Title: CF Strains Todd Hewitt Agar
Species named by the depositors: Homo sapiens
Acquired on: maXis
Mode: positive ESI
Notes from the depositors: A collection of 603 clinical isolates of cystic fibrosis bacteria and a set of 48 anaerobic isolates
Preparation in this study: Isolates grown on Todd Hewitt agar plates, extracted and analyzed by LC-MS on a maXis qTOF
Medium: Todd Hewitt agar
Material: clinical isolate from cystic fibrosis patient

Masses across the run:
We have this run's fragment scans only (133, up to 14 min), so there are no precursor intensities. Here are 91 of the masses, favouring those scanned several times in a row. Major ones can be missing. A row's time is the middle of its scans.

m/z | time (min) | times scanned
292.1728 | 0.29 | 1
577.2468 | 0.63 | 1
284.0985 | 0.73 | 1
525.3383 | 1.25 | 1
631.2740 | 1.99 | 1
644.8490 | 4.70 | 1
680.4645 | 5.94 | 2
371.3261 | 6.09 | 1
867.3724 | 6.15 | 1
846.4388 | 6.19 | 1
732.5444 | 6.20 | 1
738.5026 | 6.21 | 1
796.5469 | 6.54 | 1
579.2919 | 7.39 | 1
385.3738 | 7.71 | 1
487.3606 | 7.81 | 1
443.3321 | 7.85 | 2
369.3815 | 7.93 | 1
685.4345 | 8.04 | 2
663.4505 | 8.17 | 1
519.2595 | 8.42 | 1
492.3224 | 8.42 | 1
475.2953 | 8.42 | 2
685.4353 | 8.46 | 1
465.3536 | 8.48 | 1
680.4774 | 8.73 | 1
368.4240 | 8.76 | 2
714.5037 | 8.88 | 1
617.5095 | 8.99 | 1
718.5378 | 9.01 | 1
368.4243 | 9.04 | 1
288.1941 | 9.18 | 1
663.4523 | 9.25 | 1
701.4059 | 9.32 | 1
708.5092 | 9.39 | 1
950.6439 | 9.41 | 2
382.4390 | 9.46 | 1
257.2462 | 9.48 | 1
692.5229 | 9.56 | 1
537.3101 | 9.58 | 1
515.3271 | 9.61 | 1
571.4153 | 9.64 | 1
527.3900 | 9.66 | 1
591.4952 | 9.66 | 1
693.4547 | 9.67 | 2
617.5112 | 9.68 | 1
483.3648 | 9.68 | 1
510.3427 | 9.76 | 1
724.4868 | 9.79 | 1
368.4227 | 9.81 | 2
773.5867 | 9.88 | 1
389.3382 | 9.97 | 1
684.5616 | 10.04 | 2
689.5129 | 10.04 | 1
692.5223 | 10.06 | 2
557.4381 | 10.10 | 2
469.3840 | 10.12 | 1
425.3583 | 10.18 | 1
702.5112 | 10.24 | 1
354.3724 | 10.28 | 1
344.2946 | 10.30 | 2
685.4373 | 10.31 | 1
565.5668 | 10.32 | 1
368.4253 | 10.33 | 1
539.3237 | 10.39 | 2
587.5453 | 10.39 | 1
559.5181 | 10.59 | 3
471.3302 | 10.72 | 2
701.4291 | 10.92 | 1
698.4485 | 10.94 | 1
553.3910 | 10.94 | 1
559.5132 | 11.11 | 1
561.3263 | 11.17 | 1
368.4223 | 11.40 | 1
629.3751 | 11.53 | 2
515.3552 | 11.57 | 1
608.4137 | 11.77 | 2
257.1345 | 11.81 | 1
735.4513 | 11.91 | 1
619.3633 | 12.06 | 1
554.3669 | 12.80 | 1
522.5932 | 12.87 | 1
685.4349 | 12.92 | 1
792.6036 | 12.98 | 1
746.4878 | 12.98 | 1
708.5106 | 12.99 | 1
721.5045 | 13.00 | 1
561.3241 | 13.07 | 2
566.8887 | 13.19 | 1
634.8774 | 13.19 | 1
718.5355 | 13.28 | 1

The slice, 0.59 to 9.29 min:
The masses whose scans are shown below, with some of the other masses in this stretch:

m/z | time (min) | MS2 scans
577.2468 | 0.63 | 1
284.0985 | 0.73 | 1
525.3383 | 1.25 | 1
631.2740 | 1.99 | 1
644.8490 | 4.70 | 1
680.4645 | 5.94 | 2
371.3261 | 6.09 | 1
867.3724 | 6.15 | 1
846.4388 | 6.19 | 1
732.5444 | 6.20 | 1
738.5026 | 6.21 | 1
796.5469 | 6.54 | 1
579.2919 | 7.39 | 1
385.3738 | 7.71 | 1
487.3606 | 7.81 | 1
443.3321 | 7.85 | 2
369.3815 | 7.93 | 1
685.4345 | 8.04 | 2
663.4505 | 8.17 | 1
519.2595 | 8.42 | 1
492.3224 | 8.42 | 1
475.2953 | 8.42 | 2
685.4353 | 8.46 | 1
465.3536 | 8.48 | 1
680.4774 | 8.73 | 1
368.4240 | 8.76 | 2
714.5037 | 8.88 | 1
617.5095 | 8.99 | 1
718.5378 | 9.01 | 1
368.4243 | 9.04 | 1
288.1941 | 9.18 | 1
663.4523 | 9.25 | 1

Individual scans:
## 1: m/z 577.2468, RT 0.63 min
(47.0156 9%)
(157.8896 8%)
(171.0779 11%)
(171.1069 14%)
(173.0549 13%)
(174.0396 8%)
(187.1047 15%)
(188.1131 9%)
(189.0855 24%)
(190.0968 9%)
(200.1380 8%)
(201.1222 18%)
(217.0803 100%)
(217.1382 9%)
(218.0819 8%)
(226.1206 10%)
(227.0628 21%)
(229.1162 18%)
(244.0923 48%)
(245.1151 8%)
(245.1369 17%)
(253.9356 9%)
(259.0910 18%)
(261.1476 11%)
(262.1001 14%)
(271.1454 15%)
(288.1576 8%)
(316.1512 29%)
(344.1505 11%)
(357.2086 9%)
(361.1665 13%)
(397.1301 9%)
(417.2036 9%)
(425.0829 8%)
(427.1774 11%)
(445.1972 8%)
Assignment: C22H37N6O12+; most likely C22H36N6O12 as [M+H]+. No structure assigned. A better scan would help confirm this.
Peaks:
173.0549: C6H9N2O4+
188.1131: C6H14N5O2+
189.0855: C7H13N2O4+
190.0968: C10H12N3O+
200.1380: C9H18N3O2+
201.1222: C9H17N2O3+
217.0803: C8H13N2O5+
244.0923: C9H14N3O5+
261.1476: C16H21O3+
288.1576: C17H22NO3+
344.1505: C19H22NO5+
417.2036: C15H33N2O11+

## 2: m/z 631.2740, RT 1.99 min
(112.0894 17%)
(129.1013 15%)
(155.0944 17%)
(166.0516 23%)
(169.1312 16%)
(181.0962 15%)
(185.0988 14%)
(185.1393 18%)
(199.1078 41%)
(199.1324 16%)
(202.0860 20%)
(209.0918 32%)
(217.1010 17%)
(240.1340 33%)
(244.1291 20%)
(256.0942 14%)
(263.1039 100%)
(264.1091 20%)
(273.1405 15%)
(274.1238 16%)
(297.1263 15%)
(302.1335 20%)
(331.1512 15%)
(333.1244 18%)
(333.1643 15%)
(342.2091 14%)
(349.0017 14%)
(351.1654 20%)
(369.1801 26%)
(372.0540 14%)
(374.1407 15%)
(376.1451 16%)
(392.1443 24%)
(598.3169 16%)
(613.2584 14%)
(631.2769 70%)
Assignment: Precursor loses H2O to 613.2584.

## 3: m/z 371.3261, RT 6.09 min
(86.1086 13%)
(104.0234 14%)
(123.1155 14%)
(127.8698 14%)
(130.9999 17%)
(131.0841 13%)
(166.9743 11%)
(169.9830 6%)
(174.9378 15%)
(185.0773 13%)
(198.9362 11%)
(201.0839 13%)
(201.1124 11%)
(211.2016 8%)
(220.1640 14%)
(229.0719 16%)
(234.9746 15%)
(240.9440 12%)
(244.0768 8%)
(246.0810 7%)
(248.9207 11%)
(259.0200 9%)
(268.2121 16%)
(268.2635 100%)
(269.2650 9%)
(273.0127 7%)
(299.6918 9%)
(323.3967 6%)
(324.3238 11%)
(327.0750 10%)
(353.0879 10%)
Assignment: Ion formula probably C21H43N2O3+. Much of the strong signal is not assigned to this ion.

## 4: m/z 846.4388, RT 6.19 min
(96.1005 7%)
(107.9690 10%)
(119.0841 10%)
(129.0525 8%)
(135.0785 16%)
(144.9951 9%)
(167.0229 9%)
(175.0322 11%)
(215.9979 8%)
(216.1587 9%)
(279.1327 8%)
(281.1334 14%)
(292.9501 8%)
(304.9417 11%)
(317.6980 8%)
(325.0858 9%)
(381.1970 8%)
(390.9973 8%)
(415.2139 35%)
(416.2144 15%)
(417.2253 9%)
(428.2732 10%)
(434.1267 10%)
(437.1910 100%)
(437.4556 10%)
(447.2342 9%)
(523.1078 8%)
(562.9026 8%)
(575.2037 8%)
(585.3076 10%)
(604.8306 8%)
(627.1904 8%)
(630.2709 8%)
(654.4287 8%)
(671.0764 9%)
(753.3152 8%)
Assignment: Ion formula probably C48H64NO12+. This ion alone may not settle the call.
Peaks:
119.0841: C9H11+
216.1587: C11H22NO3+
281.1334: C22H17+
325.0858: C22H13O3+
415.2139: C17H35O11+
417.2253: C24H33O6+
434.1267: C17H24NO12+
630.2709: C36H40NO9+

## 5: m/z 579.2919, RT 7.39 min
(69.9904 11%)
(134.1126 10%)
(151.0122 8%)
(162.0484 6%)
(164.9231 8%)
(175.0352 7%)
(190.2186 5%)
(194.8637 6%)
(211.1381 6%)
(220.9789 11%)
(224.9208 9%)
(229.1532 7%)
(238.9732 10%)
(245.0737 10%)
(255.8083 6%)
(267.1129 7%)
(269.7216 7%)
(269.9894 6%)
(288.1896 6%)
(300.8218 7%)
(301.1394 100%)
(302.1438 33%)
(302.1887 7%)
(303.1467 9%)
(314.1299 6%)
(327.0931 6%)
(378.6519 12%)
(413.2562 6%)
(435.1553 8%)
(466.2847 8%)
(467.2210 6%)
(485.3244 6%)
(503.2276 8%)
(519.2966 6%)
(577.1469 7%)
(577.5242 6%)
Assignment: Ion formula probably C32H44NaO8+. A better scan would help confirm this.
Peaks:
175.0352: C8H8NaO3+
301.1394: C16H22NaO4+
519.2966: C29H43O8+ (loss of C3HNa)

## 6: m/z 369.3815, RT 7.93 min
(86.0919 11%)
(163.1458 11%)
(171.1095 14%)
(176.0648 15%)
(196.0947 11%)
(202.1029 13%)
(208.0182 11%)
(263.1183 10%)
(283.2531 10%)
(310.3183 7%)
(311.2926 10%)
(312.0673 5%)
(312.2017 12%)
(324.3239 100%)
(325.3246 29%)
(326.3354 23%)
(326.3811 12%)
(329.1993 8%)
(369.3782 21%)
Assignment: Ion formula probably C23H49N2O+. A better scan would help confirm this.

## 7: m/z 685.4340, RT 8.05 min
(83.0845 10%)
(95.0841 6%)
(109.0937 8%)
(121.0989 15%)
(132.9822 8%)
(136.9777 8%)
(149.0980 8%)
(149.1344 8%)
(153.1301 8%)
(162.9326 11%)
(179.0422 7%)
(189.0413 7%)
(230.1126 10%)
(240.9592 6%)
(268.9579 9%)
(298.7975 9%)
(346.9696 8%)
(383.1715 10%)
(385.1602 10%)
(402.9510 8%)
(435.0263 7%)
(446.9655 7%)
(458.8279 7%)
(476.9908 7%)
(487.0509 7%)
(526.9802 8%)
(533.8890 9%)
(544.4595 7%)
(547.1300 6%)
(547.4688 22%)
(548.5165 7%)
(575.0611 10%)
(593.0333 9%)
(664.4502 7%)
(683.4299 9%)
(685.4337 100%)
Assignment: Ion formula C42H63NaO4P+; adduct and structure open. This ion alone may not settle the call.

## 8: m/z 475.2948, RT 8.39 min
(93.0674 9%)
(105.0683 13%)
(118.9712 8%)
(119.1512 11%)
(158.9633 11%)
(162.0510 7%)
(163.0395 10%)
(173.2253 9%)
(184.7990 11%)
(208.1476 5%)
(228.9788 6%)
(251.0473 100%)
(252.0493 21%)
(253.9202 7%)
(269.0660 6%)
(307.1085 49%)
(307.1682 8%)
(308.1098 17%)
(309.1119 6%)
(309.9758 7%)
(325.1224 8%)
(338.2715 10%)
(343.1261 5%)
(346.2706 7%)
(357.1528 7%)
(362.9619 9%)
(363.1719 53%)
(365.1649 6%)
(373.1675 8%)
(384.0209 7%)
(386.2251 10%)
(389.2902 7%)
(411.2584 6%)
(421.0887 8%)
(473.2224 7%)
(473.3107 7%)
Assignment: Ion formula probably C28H44O4P+.

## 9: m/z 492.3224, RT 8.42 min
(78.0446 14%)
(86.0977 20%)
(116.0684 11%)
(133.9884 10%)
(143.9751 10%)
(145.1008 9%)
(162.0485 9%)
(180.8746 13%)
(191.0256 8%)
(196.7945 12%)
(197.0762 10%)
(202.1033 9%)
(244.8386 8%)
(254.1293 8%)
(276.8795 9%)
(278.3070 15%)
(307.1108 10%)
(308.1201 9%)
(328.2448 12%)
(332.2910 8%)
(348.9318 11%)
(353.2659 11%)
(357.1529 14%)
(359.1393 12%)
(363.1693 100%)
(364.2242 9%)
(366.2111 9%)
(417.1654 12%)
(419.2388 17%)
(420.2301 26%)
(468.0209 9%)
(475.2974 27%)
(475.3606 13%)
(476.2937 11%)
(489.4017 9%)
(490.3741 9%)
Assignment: Ion formula probably C30H42N3O3+. A better scan would help confirm this.

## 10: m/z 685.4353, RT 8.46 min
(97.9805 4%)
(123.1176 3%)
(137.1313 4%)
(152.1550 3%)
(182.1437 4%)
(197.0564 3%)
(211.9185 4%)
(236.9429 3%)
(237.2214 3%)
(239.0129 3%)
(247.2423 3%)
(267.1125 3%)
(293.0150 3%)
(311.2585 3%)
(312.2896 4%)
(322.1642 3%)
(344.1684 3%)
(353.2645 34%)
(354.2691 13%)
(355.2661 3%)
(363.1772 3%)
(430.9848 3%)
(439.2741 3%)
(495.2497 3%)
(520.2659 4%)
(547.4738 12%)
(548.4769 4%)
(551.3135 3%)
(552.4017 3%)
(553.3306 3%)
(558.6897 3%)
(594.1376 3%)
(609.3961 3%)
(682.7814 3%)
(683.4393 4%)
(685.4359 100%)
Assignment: Ion formula C42H63NaO4P+; adduct and structure open. This ion alone may not settle the call.

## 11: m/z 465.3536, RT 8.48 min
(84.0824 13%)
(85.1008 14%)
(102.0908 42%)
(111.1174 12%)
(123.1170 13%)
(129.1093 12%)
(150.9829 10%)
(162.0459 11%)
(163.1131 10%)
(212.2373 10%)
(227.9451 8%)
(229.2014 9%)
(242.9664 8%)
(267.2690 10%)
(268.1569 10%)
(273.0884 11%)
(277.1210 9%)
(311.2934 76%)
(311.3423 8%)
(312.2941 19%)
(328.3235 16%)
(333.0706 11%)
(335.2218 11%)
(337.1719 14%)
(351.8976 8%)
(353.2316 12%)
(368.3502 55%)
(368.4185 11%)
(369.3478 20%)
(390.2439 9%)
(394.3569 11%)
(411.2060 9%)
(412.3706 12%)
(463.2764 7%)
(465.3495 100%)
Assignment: Small ions: 123.1170 C9H15+, 111.1174 C8H15+, 85.1008 C6H13+.

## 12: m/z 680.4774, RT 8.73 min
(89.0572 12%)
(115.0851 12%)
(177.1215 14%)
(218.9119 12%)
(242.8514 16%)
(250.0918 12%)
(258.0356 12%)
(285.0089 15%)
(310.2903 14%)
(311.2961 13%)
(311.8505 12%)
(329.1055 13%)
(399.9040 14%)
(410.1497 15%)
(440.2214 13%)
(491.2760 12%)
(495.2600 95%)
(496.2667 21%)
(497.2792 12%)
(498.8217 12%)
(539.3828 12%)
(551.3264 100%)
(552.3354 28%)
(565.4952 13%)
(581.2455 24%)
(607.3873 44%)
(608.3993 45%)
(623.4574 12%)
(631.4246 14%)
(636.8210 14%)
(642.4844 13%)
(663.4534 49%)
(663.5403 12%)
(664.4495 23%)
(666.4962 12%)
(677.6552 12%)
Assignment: Ion formula probably C42H67NO4P+.
Peaks:
495.2600: C30H40O4P+
497.2792: C30H42O4P+
551.3264: C34H48O4P+
607.3873: C38H56O4P+ (loss of C4H11N)
623.4574: C40H64O3P+ (loss of C2H3NO)
631.4246: C41H60O3P+
663.4534: C42H64O4P+ (loss of NH3)
664.4495: C41H63NO4P+ (loss of CH4)

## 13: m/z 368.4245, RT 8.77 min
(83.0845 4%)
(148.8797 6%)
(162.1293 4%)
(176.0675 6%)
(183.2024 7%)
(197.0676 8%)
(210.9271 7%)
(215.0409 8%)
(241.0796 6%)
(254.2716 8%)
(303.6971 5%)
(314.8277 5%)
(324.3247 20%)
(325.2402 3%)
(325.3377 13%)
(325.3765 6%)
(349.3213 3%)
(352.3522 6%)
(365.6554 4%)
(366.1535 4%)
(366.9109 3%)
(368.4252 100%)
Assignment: Ion formula probably C25H54N+. A better scan would help confirm this.

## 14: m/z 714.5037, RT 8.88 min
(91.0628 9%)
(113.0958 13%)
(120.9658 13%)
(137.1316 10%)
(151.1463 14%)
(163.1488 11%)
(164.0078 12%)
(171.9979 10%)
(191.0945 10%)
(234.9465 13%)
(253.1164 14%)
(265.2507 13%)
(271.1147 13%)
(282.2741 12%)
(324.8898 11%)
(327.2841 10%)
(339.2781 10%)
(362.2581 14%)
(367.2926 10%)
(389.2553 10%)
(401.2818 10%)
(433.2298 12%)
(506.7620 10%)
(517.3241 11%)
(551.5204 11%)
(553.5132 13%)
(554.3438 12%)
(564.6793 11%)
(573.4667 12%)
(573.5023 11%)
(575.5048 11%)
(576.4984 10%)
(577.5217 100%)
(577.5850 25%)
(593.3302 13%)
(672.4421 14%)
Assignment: Ion formula probably C37H74NNaO8P+.
Peaks:
113.0958: C7H13O+
137.1316: C10H17+
163.1488: C12H19+
164.0078: C2H8NNaO4P+
401.2818: C22H42O4P+
433.2298: C19H39NaO7P+

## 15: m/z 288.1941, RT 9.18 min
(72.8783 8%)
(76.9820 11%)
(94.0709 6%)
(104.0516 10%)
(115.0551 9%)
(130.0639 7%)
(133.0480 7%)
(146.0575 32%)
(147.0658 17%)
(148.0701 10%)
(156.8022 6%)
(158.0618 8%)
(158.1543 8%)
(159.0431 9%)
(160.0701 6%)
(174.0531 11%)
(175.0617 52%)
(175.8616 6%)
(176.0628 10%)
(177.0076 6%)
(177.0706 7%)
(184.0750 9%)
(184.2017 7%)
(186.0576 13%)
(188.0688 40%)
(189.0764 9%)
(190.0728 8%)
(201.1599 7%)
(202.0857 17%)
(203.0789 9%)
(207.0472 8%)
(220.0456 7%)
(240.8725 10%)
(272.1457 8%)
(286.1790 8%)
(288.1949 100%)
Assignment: Ion formula probably C18H26NO2+.

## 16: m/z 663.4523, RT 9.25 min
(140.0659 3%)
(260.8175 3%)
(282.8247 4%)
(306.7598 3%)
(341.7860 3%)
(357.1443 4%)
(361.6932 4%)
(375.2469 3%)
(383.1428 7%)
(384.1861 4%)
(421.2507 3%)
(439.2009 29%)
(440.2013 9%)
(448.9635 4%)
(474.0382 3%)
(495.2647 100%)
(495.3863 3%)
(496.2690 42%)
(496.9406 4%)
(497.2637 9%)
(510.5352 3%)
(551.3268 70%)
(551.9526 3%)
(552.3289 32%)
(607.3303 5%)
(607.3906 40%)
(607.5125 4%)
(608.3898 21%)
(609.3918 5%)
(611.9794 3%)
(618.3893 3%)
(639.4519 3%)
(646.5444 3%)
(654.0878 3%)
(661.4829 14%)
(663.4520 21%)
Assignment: Tentatively Tris(2,4-di-tert-butylphenyl)phosphate, CC(C)(C)c1ccc(OP(=O)(Oc2ccc(C(C)(C)C)cc2C(C)(C)C)Oc2ccc(C(C)(C)C)cc2C(C)(C)C)c(C(C)(C)C)c1 (C42H63O4P, [M+H]+). Likely class: Organic phosphoric acids and derivatives.
Peaks:
439.2009: C26H32O4P+
495.2647: C30H40O4P+
551.3268: C34H48O4P+
607.3906: C38H56O4P+ (loss of C4H8)
663.4520: C42H64O4P+ precursor
Possible structures for C42H63O4P [M+H]+ (probability):
0.57 Tris(2,4-di-tert-butylphenyl)phosphate, CC(C)(C)c1ccc(OP(=O)(Oc2ccc(C(C)(C)C)cc2C(C)(C)C)Oc2ccc(C(C)(C)C)cc2C(C)(C)C)c(C(C)(C)C)c1
0.43 not listed

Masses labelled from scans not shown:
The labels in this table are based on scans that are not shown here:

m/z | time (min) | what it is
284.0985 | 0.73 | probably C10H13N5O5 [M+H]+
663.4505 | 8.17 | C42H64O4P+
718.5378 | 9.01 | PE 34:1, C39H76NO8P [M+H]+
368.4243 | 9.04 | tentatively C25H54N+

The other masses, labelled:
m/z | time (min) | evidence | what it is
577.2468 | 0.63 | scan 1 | probably C22H36N6O12 [M+H]+
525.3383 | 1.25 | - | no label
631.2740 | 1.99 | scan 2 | no label
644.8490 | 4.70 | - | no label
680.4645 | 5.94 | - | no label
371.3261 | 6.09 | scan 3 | tentatively C21H43N2O3+ (the spectrum may be mixed)
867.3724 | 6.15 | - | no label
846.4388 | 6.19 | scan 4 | tentatively C48H64NO12+
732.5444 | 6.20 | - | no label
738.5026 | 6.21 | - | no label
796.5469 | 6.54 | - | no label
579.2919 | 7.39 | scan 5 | tentatively C32H44NaO8+
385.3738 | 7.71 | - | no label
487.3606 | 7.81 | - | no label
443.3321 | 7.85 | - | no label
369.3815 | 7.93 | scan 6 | tentatively C23H49N2O+
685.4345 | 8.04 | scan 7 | probably C42H63NaO4P+
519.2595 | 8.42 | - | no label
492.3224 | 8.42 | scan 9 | tentatively C30H42N3O3+
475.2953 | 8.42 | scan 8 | tentatively C28H44O4P+
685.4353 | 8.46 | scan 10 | probably C42H63NaO4P+
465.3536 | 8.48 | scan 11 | no label
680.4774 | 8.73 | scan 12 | tentatively C42H67NO4P+
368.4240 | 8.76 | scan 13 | tentatively C25H54N+
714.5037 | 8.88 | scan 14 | tentatively C37H74NNaO8P+
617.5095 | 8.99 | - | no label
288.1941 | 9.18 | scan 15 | tentatively C18H26NO2+
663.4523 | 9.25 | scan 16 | tentatively Tris(2,4-di-tert-butylphenyl)phosphate, C42H63O4P [M+H]+, usually a lab contaminant